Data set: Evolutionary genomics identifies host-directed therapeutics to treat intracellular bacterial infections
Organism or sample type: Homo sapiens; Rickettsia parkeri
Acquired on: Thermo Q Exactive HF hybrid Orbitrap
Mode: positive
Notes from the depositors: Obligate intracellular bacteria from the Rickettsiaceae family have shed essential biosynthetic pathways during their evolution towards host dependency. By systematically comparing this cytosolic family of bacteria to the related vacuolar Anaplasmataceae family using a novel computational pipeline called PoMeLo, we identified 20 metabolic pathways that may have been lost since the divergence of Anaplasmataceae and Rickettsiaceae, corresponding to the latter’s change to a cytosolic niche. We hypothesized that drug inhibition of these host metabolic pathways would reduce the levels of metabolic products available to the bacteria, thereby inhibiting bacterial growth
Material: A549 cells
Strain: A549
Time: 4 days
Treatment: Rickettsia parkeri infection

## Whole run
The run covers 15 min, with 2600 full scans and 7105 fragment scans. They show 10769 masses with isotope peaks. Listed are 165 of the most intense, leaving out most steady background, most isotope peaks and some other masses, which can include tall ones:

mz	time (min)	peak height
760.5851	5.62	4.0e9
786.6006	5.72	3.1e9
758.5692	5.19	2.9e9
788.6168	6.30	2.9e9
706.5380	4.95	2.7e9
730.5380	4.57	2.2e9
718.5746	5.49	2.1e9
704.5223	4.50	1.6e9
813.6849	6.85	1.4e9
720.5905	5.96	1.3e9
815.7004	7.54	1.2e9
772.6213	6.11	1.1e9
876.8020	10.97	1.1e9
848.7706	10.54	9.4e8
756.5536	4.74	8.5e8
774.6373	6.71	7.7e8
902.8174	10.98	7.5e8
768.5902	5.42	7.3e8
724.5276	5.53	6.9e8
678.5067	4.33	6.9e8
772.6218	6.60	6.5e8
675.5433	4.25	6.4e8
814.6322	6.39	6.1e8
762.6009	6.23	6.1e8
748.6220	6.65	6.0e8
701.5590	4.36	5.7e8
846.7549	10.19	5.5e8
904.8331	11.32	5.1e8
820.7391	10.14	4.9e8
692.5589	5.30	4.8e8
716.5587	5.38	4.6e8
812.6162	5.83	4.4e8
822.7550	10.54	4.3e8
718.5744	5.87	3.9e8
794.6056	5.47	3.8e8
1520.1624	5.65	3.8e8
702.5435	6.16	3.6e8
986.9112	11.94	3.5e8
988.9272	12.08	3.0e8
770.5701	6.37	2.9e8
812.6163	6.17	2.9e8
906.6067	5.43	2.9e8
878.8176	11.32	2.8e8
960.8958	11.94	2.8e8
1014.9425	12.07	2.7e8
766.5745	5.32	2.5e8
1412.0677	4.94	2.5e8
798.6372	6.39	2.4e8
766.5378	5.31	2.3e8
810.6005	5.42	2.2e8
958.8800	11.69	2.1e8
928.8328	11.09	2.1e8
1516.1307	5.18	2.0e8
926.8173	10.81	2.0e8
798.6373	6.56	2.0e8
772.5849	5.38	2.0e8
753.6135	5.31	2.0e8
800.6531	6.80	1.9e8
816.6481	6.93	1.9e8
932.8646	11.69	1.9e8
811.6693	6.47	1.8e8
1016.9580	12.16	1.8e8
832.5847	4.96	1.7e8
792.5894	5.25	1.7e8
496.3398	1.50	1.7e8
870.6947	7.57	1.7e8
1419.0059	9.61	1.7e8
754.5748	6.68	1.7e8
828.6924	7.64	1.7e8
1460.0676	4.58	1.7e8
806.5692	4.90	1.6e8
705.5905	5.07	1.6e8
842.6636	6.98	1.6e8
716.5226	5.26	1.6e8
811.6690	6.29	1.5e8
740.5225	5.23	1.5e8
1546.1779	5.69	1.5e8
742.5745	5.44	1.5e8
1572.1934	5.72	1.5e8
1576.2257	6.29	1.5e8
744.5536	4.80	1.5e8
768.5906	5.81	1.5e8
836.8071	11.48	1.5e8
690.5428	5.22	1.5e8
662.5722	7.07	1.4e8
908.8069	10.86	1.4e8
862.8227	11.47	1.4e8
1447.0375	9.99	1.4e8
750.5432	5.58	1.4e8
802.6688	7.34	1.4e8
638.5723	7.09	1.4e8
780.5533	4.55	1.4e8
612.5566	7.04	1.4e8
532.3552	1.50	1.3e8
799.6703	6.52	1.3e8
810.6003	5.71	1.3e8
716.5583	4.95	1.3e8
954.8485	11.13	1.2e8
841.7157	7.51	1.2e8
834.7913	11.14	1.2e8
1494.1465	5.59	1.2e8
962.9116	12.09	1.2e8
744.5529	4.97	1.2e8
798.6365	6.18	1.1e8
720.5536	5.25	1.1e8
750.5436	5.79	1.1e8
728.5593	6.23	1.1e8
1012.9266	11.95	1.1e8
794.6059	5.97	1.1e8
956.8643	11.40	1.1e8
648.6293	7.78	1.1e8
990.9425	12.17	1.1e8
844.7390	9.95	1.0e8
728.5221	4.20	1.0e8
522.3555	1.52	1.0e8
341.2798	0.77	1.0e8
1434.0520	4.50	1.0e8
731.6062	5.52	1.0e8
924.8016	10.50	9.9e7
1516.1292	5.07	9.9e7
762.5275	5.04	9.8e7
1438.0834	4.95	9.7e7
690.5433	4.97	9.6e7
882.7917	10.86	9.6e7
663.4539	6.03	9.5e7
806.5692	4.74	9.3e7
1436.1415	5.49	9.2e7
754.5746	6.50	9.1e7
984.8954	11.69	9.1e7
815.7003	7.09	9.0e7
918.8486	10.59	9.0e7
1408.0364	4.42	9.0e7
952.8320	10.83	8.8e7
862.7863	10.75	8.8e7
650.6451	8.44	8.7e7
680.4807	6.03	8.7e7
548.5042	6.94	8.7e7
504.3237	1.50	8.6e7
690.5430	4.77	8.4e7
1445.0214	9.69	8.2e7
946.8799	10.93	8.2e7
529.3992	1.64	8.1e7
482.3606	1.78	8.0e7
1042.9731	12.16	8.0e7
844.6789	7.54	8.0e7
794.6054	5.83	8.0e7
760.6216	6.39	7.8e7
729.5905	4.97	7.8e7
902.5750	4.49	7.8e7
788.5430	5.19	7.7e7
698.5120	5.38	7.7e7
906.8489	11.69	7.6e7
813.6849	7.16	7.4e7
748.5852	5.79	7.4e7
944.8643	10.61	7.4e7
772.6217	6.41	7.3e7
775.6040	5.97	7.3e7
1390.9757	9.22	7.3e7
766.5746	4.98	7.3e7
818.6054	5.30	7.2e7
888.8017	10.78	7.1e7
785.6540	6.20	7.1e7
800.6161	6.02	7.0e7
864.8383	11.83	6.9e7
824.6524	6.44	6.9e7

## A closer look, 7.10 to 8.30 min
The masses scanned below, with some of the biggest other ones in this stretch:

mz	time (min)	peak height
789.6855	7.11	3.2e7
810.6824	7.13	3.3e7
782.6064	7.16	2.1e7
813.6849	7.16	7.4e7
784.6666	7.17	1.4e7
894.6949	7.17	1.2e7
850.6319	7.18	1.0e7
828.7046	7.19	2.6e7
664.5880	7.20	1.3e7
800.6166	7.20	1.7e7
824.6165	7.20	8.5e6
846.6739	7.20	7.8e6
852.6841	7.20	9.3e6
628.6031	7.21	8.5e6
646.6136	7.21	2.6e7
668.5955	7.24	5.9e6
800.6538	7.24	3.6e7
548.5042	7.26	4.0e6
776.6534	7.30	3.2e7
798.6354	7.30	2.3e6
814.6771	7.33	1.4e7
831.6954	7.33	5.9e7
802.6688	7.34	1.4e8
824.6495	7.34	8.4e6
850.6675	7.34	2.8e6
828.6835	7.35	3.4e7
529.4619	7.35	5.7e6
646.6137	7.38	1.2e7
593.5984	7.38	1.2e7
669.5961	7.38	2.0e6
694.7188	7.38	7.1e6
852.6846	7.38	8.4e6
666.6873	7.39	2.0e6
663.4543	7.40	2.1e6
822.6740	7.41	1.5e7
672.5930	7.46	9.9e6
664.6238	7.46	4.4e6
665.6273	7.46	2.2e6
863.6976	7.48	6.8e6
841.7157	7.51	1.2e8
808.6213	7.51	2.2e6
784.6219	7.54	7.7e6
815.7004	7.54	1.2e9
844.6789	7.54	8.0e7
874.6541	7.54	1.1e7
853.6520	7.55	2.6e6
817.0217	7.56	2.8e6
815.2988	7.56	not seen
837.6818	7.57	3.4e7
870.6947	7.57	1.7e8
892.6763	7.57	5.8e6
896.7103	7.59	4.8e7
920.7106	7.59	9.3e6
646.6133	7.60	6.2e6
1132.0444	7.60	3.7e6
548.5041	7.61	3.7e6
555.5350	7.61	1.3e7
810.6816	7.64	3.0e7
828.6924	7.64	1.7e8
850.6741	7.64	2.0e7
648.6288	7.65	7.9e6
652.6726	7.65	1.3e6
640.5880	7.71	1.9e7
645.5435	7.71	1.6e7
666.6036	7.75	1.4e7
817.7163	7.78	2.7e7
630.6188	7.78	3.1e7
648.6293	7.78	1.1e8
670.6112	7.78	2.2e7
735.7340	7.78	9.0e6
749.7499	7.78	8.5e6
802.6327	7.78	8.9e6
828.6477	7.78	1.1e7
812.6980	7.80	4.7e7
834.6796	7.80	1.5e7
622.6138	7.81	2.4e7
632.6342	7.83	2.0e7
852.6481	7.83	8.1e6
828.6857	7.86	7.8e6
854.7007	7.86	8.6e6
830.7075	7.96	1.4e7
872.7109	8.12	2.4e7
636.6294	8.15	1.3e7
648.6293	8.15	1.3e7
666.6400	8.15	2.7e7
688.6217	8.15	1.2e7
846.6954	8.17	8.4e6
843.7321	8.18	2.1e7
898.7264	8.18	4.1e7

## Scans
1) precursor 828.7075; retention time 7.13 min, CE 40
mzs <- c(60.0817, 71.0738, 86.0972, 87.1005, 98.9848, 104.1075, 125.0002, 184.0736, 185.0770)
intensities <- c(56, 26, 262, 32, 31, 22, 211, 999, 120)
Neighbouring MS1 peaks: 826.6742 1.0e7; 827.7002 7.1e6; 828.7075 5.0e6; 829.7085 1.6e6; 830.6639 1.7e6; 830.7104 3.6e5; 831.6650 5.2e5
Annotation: By mass alone: 86.0972 C5H12N+, 60.0817 C3H10N+.

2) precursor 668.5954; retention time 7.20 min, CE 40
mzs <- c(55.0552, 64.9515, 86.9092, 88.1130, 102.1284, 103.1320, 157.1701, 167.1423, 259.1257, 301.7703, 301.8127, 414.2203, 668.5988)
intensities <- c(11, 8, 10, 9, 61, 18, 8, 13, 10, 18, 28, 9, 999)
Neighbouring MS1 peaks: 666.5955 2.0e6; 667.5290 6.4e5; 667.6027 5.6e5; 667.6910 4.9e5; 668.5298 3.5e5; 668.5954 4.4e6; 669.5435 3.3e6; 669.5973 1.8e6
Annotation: The ion is C42H79NNaO3+. Another ion of the same compound would help confirm this.

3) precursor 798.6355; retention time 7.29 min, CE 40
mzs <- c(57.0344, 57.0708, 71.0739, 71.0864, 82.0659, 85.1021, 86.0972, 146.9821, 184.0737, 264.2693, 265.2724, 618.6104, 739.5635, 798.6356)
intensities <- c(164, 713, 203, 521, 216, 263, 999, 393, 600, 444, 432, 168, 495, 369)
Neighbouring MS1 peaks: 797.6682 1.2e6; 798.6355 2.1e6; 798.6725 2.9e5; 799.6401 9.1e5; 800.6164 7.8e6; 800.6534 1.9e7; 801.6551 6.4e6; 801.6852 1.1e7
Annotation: Tentatively the lipid PC O-36:0 (C44H90NO7P, [M+Na]+). Another ion of the same compound would help confirm this.
Fragment ions:
- 798.6356 = C44H90NNaO7P+ (precursor)
- 739.5635 = C41H81NaO7P+ (loss of C3H9N)
- 264.2693 = C18H34N+
- 146.9821 = C2H5NaO4P+
- 86.0972 = C5H12N+
- 85.1021 = C6H13+
- 82.0659 = C5H8N+
- 71.0864 = C5H11+
- 57.0708 = C4H9+
- 57.0344 = C3H5O+

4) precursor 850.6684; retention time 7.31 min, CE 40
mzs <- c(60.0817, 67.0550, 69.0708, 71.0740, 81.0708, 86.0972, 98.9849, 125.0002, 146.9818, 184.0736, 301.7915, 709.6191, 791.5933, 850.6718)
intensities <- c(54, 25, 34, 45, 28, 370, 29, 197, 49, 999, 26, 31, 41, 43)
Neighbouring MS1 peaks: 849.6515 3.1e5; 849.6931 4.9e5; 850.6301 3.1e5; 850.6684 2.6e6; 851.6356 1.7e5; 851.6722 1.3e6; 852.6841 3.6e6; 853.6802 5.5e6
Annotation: Tentative composition C48H94NNaO7P+.
Fragment ions:
- 850.6718 = C48H94NNaO7P+ (precursor)
- 146.9818 = C2H5NaO4P+
- 86.0972 = C5H12N+
- 60.0817 = C3H10N+

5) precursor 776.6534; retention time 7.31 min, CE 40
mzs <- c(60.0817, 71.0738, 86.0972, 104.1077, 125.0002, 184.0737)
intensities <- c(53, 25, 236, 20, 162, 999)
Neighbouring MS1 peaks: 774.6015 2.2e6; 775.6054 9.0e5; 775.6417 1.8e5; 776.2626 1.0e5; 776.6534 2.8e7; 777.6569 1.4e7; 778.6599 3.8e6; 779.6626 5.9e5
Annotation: Appears at about the same time as scan 3, and together they fit one molecule, C44H90NO7P, as [M+Na]+ there and [M+H]+ here. Lipid: PC O-36:0 (C44H90NO7P, [M+H]+).
Fragment ions:
- 184.0737 = C5H15NO4P+
- 125.0002 = C2H6O4P+
- 86.0972 = C5H12N+
- 60.0817 = C3H10N+

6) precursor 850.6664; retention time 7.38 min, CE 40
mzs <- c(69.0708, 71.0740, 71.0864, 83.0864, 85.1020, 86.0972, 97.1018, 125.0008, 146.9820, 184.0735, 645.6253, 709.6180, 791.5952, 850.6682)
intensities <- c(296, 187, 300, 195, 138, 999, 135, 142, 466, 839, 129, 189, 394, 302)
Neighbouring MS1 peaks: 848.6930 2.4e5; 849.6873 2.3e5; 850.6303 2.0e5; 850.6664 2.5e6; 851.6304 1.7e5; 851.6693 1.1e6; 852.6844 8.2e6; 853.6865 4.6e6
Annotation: Tentatively the lipid PC O-40:2 (C48H94NO7P, [M+Na]+).
Fragment ions:
- 850.6682 = C48H94NNaO7P+ (precursor)
- 791.5952 = C45H85NaO7P+ (loss of C3H9N)
- 709.6180 = C47H81O4+
- 645.6253 = C46H79N+•
- 146.9820 = C2H5NaO4P+
- 97.1018 = C7H13+
- 86.0972 = C5H12N+
- 85.1020 = C6H13+
- 83.0864 = C6H11+
- 71.0864 = C5H11+
- 69.0708 = C5H9+

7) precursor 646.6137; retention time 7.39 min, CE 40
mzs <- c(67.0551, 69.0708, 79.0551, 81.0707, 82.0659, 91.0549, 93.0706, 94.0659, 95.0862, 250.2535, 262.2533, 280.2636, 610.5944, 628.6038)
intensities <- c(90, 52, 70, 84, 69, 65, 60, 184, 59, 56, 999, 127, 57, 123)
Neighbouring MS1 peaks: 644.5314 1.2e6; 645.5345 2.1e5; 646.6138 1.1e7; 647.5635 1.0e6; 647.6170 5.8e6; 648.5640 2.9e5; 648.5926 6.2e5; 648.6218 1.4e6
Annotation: The ion is C42H80NO3+.

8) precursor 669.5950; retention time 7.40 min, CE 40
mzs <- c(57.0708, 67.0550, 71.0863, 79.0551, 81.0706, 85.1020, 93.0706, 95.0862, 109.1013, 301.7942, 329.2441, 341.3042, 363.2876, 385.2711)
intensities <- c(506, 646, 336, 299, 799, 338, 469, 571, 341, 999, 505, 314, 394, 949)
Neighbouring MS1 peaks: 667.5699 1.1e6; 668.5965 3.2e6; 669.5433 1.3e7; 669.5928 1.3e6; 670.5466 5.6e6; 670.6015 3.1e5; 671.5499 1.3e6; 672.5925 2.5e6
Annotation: By mass alone: 95.0862 C7H11+, 93.0706 C7H9+, 85.1020 C6H13+, 81.0706 C6H9+, 79.0551 C6H7+, 71.0863 C5H11+, 67.0550 C5H7+. The spectrum may be mixed.

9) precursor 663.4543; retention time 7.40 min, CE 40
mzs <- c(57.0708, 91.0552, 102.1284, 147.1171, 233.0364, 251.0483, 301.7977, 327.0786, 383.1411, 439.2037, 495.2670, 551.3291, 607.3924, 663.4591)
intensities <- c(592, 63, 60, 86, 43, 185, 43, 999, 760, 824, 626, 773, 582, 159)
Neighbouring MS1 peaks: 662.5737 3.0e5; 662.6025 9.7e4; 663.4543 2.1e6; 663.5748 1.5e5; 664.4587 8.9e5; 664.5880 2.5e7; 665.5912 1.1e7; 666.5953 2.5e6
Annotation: By mass alone: 102.1284 C6H16N+, 91.0552 C7H7+.

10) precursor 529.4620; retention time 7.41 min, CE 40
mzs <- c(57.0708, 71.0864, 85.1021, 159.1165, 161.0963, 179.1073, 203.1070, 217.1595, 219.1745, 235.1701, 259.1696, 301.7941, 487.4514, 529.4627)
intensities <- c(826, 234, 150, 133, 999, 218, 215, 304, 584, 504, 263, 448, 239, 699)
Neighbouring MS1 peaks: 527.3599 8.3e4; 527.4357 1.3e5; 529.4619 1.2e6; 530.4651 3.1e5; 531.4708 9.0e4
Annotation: By mass alone: 85.1021 C6H13+, 71.0864 C5H11+.

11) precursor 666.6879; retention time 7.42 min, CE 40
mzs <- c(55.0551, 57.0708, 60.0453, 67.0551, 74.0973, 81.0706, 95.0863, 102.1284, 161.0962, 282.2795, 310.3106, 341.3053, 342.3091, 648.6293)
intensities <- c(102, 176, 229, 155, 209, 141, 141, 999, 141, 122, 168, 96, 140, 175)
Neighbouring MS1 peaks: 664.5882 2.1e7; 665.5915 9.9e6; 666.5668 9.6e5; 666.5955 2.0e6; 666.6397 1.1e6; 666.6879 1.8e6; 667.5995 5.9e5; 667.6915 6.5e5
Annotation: By mass alone: 102.1284 C6H16N+, 95.0863 C7H11+, 81.0706 C6H9+, 74.0973 C4H12N+, 67.0551 C5H7+. Formula candidates: C42H88N3O2+ 0.21. The spectrum may be mixed.

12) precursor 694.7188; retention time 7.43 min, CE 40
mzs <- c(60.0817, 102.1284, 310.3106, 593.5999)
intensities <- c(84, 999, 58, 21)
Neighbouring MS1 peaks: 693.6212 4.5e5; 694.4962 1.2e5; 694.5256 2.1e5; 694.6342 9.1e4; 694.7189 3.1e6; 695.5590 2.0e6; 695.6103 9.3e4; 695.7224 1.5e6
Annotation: By mass alone: 102.1284 C6H16N+. Formula candidates: C44H92N3O2+ 0.48.

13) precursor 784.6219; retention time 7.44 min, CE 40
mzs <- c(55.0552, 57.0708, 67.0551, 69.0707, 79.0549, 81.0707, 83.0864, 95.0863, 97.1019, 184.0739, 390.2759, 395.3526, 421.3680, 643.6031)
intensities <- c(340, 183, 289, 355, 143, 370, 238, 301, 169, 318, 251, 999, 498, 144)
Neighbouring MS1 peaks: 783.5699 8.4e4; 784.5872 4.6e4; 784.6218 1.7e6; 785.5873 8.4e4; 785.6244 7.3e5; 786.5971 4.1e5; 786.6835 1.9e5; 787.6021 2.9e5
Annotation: The ion is C45H87NO7P+.
Fragment ions:
- 184.0739 = C5H15NO4P+
- 97.1019 = C7H13+
- 95.0863 = C7H11+
- 83.0864 = C6H11+
- 81.0707 = C6H9+
- 79.0549 = C6H7+
- 69.0707 = C5H9+
- 67.0551 = C5H7+
- 57.0708 = C4H9+
- 55.0552 = C4H7+

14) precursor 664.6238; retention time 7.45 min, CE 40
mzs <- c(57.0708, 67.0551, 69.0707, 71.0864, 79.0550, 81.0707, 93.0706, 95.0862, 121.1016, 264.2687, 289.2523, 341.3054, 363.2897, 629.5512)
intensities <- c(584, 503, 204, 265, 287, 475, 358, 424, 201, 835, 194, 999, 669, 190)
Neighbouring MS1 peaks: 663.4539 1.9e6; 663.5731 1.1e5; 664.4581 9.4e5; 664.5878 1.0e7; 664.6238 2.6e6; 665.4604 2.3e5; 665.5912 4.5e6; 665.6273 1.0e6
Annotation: The ion is C42H82NO4+. A better scan would help confirm this. The spectrum may be mixed.
Fragment ions:
- 121.1016 = C9H13+
- 95.0862 = C7H11+
- 93.0706 = C7H9+
- 81.0707 = C6H9+
- 79.0550 = C6H7+
- 71.0864 = C5H11+
- 69.0707 = C5H9+
- 67.0551 = C5H7+
- 57.0708 = C4H9+

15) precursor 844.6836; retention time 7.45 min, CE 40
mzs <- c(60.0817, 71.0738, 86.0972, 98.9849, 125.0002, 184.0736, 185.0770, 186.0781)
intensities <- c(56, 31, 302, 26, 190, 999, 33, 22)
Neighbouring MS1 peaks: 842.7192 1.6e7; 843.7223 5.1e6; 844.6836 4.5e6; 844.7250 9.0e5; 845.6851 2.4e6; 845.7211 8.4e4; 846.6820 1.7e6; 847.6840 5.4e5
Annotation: By mass alone: 86.0972 C5H12N+, 60.0817 C3H10N+.

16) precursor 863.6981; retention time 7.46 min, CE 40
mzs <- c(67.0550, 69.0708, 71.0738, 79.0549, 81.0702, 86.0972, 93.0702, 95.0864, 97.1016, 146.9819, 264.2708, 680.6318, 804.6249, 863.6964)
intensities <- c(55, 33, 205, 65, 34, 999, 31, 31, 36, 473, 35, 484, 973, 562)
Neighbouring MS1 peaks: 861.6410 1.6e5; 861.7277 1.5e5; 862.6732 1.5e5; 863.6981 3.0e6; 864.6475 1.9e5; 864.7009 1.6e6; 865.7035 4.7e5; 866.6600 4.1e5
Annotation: By mass alone: 86.0972 C5H12N+, 79.0549 C6H7+, 67.0550 C5H7+.

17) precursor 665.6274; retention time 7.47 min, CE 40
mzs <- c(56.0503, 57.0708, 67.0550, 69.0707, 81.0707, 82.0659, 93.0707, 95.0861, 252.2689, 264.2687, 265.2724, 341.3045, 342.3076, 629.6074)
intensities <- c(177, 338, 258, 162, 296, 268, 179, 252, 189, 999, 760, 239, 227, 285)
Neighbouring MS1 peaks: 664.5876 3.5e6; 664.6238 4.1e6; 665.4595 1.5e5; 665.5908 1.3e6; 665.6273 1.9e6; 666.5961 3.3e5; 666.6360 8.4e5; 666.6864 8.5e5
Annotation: By mass alone: 95.0861 C7H11+, 93.0707 C7H9+, 82.0659 C5H8N+, 81.0707 C6H9+, 69.0707 C5H9+, 67.0550 C5H7+, 56.0503 C3H6N+.

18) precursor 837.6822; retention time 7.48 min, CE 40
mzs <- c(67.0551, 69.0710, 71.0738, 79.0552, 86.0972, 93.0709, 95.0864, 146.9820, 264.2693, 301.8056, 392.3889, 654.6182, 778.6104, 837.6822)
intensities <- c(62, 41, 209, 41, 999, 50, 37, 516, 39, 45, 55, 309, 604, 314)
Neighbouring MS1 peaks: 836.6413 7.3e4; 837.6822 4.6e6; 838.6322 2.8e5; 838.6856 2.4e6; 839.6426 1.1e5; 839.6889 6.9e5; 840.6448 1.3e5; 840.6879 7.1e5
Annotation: Likely formula C47H95N2O6P ([M+Na]+, ion C47H95N2NaO6P+).
Fragment ions:
- 837.6822 = C47H95N2NaO6P+ (precursor)
- 654.6182 = C42H81NNaO2+ (loss of C5H14NO4P)
- 392.3889 = C24H51NNaO+
- 93.0709 = C7H9+
- 86.0972 = C5H12N+
- 79.0552 = C6H7+
- 69.0710 = C5H9+
- 67.0551 = C5H7+

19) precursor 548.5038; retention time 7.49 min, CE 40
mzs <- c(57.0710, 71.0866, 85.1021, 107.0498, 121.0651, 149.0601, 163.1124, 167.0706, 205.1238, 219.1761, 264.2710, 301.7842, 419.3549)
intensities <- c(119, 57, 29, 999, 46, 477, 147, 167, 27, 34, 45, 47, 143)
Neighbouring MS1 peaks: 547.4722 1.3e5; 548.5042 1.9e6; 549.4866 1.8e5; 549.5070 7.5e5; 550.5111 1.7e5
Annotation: [M+NH4]+ of C35H62O3; probably Irganox 1076, CCCCCCCCCCCCCCCCCCOC(=O)CCc1cc(C(C)(C)C)c(O)c(C(C)(C)C)c1 or a near isomer.
Fragment ions:
- 419.3549 = C27H47O3+ (loss of C8H19N)
- 264.2710 = C18H34N+
- 167.0706 = C9H11O3+
- 163.1124 = C11H15O+
- 149.0601 = C9H9O2+
- 121.0651 = C8H9O+
- 107.0498 = C7H7O+
- 71.0866 = C5H11+
- 57.0710 = C4H9+

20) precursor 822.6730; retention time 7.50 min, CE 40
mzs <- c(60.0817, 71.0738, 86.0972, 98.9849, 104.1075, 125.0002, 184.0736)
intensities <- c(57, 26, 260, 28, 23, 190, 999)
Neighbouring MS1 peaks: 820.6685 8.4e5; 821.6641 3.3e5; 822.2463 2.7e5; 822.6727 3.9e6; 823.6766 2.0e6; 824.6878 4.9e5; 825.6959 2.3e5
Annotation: By mass alone: 86.0972 C5H12N+, 60.0817 C3H10N+.

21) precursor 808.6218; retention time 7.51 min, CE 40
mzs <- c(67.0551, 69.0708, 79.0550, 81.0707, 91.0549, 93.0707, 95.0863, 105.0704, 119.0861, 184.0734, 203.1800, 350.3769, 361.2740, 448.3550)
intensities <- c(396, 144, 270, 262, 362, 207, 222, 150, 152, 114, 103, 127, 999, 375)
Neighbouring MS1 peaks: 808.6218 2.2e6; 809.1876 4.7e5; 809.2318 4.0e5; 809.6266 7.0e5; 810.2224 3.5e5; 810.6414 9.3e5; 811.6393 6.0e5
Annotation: The ion is C47H87NO7P+.
Fragment ions:
- 203.1800 = C15H23+
- 119.0861 = C9H11+
- 105.0704 = C8H9+
- 95.0863 = C7H11+
- 93.0707 = C7H9+
- 91.0549 = C7H7+
- 81.0707 = C6H9+
- 79.0550 = C6H7+
- 69.0708 = C5H9+
- 67.0551 = C5H7+

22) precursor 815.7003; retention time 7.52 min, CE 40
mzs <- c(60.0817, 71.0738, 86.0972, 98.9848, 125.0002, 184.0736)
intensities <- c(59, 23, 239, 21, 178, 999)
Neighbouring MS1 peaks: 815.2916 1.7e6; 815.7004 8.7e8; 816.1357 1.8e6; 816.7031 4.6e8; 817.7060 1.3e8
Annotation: Comes out with scan 18, and together they fit one molecule, C47H95N2O6P, as [M+Na]+ there and [M+H]+ here. Fragments are those of a sphingomyelin. Mass fits SM 42:1;O2, C47H95N2O6P, as [M+H]+.
Fragment ions:
- 184.0736 = C5H15NO4P+
- 125.0002 = C2H6O4P+
- 86.0972 = C5H12N+
- 60.0817 = C3H10N+

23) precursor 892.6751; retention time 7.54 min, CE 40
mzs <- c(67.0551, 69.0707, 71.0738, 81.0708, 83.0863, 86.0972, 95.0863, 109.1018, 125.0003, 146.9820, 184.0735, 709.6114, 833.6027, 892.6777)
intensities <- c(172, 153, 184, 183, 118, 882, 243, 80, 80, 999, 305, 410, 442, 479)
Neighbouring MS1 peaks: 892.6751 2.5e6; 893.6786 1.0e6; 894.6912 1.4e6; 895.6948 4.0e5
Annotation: Likely formula C50H96NO8P ([M+Na]+, ion C50H96NNaO8P+). Likely class: Glycerophospholipids.
Fragment ions:
- 892.6777 = C50H96NNaO8P+ (precursor)
- 146.9820 = C2H5NaO4P+
- 109.1018 = C8H13+
- 95.0863 = C7H11+
- 86.0972 = C5H12N+
- 83.0863 = C6H11+
- 81.0708 = C6H9+
- 69.0707 = C5H9+
- 67.0551 = C5H7+

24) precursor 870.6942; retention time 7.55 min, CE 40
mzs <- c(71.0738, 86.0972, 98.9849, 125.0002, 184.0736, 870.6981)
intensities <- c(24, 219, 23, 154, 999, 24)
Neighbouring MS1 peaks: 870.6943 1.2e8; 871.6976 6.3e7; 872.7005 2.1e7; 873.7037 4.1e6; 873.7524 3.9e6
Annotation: Appears at about the same time as scan 23, and the two masses fit one molecule, C50H96NO8P, as [M+Na]+ there and [M+H]+ here. Level 3: PC 42:2 | C50H96NO8P | [M+H]+.
Fragment ions:
- 870.6981 = C50H97NO8P+ (precursor)
- 184.0736 = C5H15NO4P+
- 125.0002 = C2H6O4P+
- 86.0972 = C5H12N+

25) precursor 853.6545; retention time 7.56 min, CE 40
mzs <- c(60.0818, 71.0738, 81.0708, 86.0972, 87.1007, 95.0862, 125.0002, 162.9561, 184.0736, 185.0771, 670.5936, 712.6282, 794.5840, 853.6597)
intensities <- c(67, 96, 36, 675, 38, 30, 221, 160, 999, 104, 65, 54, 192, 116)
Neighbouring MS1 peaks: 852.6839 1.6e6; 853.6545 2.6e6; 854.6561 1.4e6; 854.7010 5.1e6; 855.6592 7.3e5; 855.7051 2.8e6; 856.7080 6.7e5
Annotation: Mass differences fit C3H9N to 794.5840. By mass alone: 86.0972 C5H12N+.

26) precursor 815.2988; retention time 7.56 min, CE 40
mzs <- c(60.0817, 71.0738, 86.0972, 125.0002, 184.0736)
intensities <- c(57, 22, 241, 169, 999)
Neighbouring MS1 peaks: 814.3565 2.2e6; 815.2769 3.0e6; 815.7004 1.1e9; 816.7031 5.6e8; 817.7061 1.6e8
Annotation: By mass alone: 86.0972 C5H12N+, 60.0817 C3H10N+.

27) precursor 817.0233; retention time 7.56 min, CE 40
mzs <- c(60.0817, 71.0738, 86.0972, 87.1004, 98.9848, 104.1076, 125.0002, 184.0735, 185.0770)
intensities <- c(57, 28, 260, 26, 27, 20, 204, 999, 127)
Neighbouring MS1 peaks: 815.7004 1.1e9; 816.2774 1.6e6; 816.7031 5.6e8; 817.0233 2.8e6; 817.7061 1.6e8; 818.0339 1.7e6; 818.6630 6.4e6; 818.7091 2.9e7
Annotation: By mass alone: 86.0972 C5H12N+, 60.0817 C3H10N+. The spectrum may be mixed.

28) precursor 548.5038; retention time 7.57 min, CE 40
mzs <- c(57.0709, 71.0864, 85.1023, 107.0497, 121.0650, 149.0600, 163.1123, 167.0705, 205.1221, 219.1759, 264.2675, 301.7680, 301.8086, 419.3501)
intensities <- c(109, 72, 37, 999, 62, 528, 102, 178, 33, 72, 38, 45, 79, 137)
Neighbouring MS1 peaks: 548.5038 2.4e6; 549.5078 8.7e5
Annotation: [M+NH4]+ of C35H62O3; probably Irganox 1076, CCCCCCCCCCCCCCCCCCOC(=O)CCc1cc(C(C)(C)C)c(O)c(C(C)(C)C)c1 or a near isomer.
Fragment ions:
- 219.1759 = C15H23O+
- 167.0705 = C9H11O3+
- 163.1123 = C11H15O+
- 149.0600 = C9H9O2+
- 121.0650 = C8H9O+
- 107.0497 = C7H7O+
- 71.0864 = C5H11+
- 57.0709 = C4H9+

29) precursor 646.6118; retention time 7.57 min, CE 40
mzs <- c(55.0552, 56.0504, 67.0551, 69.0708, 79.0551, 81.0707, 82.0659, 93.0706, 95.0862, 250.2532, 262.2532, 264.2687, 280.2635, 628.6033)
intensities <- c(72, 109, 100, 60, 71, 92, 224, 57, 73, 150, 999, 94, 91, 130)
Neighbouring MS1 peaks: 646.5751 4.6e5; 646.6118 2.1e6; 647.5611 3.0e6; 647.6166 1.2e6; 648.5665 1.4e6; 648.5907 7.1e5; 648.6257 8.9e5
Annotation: The ion is C42H80NO3+.

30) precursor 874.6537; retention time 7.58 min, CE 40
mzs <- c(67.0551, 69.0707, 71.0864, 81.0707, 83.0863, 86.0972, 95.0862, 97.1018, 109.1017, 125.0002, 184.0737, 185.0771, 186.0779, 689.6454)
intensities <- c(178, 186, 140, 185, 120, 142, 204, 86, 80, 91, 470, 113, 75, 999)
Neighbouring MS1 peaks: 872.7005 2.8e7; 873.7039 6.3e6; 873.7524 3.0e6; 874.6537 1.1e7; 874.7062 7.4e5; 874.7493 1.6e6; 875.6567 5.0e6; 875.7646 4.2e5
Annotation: Level 3: PS 42:1 | C48H92NO10P | [M+H]+.
Fragment ions:
- 109.1017 = C8H13+
- 97.1018 = C7H13+
- 95.0862 = C7H11+
- 83.0863 = C6H11+
- 81.0707 = C6H9+
- 71.0864 = C5H11+
- 69.0707 = C5H9+
- 67.0551 = C5H7+

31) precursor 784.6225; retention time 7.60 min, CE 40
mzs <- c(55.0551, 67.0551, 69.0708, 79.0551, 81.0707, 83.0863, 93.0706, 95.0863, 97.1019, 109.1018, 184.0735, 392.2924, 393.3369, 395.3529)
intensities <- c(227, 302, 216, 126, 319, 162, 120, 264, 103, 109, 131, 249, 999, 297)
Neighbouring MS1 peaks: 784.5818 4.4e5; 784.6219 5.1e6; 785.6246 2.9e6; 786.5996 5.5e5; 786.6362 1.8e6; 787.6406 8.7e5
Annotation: The ion is C45H87NO7P+.
Fragment ions:
- 184.0735 = C5H15NO4P+
- 109.1018 = C8H13+
- 97.1019 = C7H13+
- 95.0863 = C7H11+
- 93.0706 = C7H9+
- 83.0863 = C6H11+
- 81.0707 = C6H9+
- 79.0551 = C6H7+
- 69.0708 = C5H9+
- 67.0551 = C5H7+
- 55.0551 = C4H7+

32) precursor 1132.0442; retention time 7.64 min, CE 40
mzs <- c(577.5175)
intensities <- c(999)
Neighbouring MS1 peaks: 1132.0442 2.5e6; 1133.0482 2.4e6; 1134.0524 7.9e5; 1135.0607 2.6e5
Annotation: Tentative composition C70H140NaO8+. Another ion of the same compound would help confirm this. Much of the strong signal is not assigned to this ion.

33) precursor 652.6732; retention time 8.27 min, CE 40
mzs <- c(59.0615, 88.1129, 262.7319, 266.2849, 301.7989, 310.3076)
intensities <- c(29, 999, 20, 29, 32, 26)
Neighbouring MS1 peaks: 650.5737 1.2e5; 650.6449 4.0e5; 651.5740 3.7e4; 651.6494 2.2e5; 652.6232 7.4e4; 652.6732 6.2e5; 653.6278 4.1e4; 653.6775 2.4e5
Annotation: By mass alone: 88.1129 C5H14N+. Formula candidates: C41H86N3O2+ 0.11.

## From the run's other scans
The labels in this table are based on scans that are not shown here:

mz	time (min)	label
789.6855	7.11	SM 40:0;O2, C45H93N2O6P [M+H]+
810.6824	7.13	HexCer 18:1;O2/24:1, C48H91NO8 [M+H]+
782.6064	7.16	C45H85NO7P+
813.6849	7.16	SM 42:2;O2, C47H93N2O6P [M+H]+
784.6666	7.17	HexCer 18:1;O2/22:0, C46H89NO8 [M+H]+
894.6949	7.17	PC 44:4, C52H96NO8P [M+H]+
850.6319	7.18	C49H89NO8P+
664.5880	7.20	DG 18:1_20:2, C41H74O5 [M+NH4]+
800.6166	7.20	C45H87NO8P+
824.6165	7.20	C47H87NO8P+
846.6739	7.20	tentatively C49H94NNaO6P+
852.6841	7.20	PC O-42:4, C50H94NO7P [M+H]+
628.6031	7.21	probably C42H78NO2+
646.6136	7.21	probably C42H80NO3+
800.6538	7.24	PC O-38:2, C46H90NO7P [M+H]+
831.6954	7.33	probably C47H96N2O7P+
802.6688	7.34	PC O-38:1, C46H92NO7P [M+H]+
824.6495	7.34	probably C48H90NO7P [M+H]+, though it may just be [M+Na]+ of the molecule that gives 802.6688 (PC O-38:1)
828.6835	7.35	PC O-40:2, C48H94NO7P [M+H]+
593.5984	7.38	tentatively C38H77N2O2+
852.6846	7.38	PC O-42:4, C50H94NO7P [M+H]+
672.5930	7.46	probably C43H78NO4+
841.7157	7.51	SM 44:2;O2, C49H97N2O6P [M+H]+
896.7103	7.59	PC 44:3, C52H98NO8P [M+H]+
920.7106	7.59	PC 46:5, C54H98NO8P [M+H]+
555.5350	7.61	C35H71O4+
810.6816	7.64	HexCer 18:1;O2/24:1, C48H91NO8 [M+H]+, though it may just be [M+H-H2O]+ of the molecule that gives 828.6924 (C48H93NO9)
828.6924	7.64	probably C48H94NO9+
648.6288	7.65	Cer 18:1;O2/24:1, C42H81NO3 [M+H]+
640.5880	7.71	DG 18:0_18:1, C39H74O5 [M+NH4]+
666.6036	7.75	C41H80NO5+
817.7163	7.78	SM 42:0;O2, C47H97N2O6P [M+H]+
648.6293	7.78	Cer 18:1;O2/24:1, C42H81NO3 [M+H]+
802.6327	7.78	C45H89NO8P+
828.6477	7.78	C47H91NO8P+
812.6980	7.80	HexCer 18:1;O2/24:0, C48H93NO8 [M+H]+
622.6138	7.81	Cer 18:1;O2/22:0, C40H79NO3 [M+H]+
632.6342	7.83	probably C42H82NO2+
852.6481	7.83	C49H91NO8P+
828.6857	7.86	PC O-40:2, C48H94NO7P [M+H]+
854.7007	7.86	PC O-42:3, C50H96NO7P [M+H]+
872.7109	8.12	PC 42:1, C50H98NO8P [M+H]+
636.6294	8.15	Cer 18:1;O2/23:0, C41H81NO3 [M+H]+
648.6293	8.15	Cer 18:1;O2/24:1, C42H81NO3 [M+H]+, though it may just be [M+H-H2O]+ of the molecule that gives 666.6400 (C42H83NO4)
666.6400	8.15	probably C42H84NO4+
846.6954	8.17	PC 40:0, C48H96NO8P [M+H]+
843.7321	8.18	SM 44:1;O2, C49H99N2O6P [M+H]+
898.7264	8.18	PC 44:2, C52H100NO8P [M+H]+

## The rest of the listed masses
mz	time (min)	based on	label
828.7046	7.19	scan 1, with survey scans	probably an isotope peak of 827.7018
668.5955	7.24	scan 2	probably C42H79NNaO3+
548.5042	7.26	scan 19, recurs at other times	likely Irganox 1076 or an isomer, C35H62O3 [M+NH4]+, usually a lab contaminant (perhaps background, or a peak's tail)
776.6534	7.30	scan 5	PC O-36:0, C44H90NO7P [M+H]+
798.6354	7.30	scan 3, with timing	probably [M+Na]+ of the molecule that gives 776.6534 (PC O-36:0)
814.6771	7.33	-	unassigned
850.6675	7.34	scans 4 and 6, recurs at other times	tentatively PC O-40:2, C48H94NO7P [M+Na]+ (perhaps background, or a peak's tail)
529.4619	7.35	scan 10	unassigned
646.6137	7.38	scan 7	probably C42H80NO3+
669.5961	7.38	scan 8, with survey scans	probably an isotope peak of 668.5967
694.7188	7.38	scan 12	unassigned
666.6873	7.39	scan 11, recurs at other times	unassigned (perhaps background, or a peak's tail)
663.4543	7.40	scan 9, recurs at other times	unassigned (perhaps background, or a peak's tail)
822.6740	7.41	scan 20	unassigned
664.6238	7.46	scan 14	probably C42H82NO4+ (the spectrum may be mixed)
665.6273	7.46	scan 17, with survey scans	probably an isotope peak of 664.6238
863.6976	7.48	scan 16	unassigned
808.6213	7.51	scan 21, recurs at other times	C47H87NO7P+ (perhaps background, or a peak's tail)
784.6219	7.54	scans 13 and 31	C45H87NO7P+
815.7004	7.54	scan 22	SM 42:1;O2, C47H95N2O6P [M+H]+
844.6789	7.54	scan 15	unassigned
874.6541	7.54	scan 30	PS 42:1, C48H92NO10P [M+H]+
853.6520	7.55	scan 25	unassigned
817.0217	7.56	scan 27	unassigned
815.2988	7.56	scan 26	unassigned
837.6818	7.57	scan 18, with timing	probably [M+Na]+ of the molecule that gives 815.7004 (SM 42:1;O2)
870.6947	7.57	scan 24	PC 42:2, C50H96NO8P [M+H]+
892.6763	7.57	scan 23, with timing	probably [M+Na]+ of the molecule that gives 870.6947 (PC 42:2)
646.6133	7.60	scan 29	probably C42H80NO3+
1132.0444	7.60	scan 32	tentatively C70H140NaO8+ (the spectrum may be mixed)
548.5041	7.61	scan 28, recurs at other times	likely Irganox 1076 or an isomer, C35H62O3 [M+NH4]+, usually a lab contaminant (perhaps background, or a peak's tail)
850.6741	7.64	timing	probably [M+Na]+ of the molecule that gives 828.6924 (C48H93NO9)
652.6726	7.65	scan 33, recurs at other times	unassigned (perhaps background, or a peak's tail)
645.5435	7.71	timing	probably [M+Na]+ of the molecule that gives 640.5880 (DG 18:0_18:1)
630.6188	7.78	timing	probably [M+H-H2O]+ of the molecule that gives 648.6293 (Cer 18:1;O2/24:1)
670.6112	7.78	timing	probably [M+Na]+ of the molecule that gives 648.6293 (Cer 18:1;O2/24:1)
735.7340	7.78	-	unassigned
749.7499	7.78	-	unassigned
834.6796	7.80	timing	probably [M+Na]+ of the molecule that gives 812.6980 (HexCer 18:1;O2/24:0)
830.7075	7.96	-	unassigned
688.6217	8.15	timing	probably [M+Na]+ of the molecule that gives 666.6400 (C42H83NO4)

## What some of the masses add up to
- At 7.30 min, 2 masses probably come from one molecule, PC O-36:0 (C44H90NO7P): 776.6534 [M+H]+ and 798.6354 [M+Na]+.
- At 7.54 min, 2 masses probably come from one molecule, SM 42:1;O2 (C47H95N2O6P): 815.7004 [M+H]+ and 837.6818 [M+Na]+.
- At 7.57 min, 2 masses probably come from one molecule, PC 42:2 (C50H96NO8P): 870.6947 [M+H]+ and 892.6763 [M+Na]+.
- At 7.64 min, 2 masses probably come from one molecule, C48H93NO9: 828.6924 [M+H]+ and 850.6741 [M+Na]+.
- At 7.71 min, 2 masses probably come from one molecule, DG 18:0_18:1 (C39H74O5): 640.5880 [M+NH4]+ and 645.5435 [M+Na]+.
- At 7.78 min, 3 masses probably come from one molecule, Cer 18:1;O2/24:1 (C42H81NO3): 648.6293 [M+H]+, 670.6112 [M+Na]+ and 630.6188 [M+H-H2O]+.
- At 7.80 min, 2 masses probably come from one molecule, HexCer 18:1;O2/24:0 (C48H93NO8): 812.6980 [M+H]+ and 834.6796 [M+Na]+.
- At 8.15 min, 2 masses probably come from one molecule, C42H83NO4: 666.6400 [M+H]+ and 688.6217 [M+Na]+.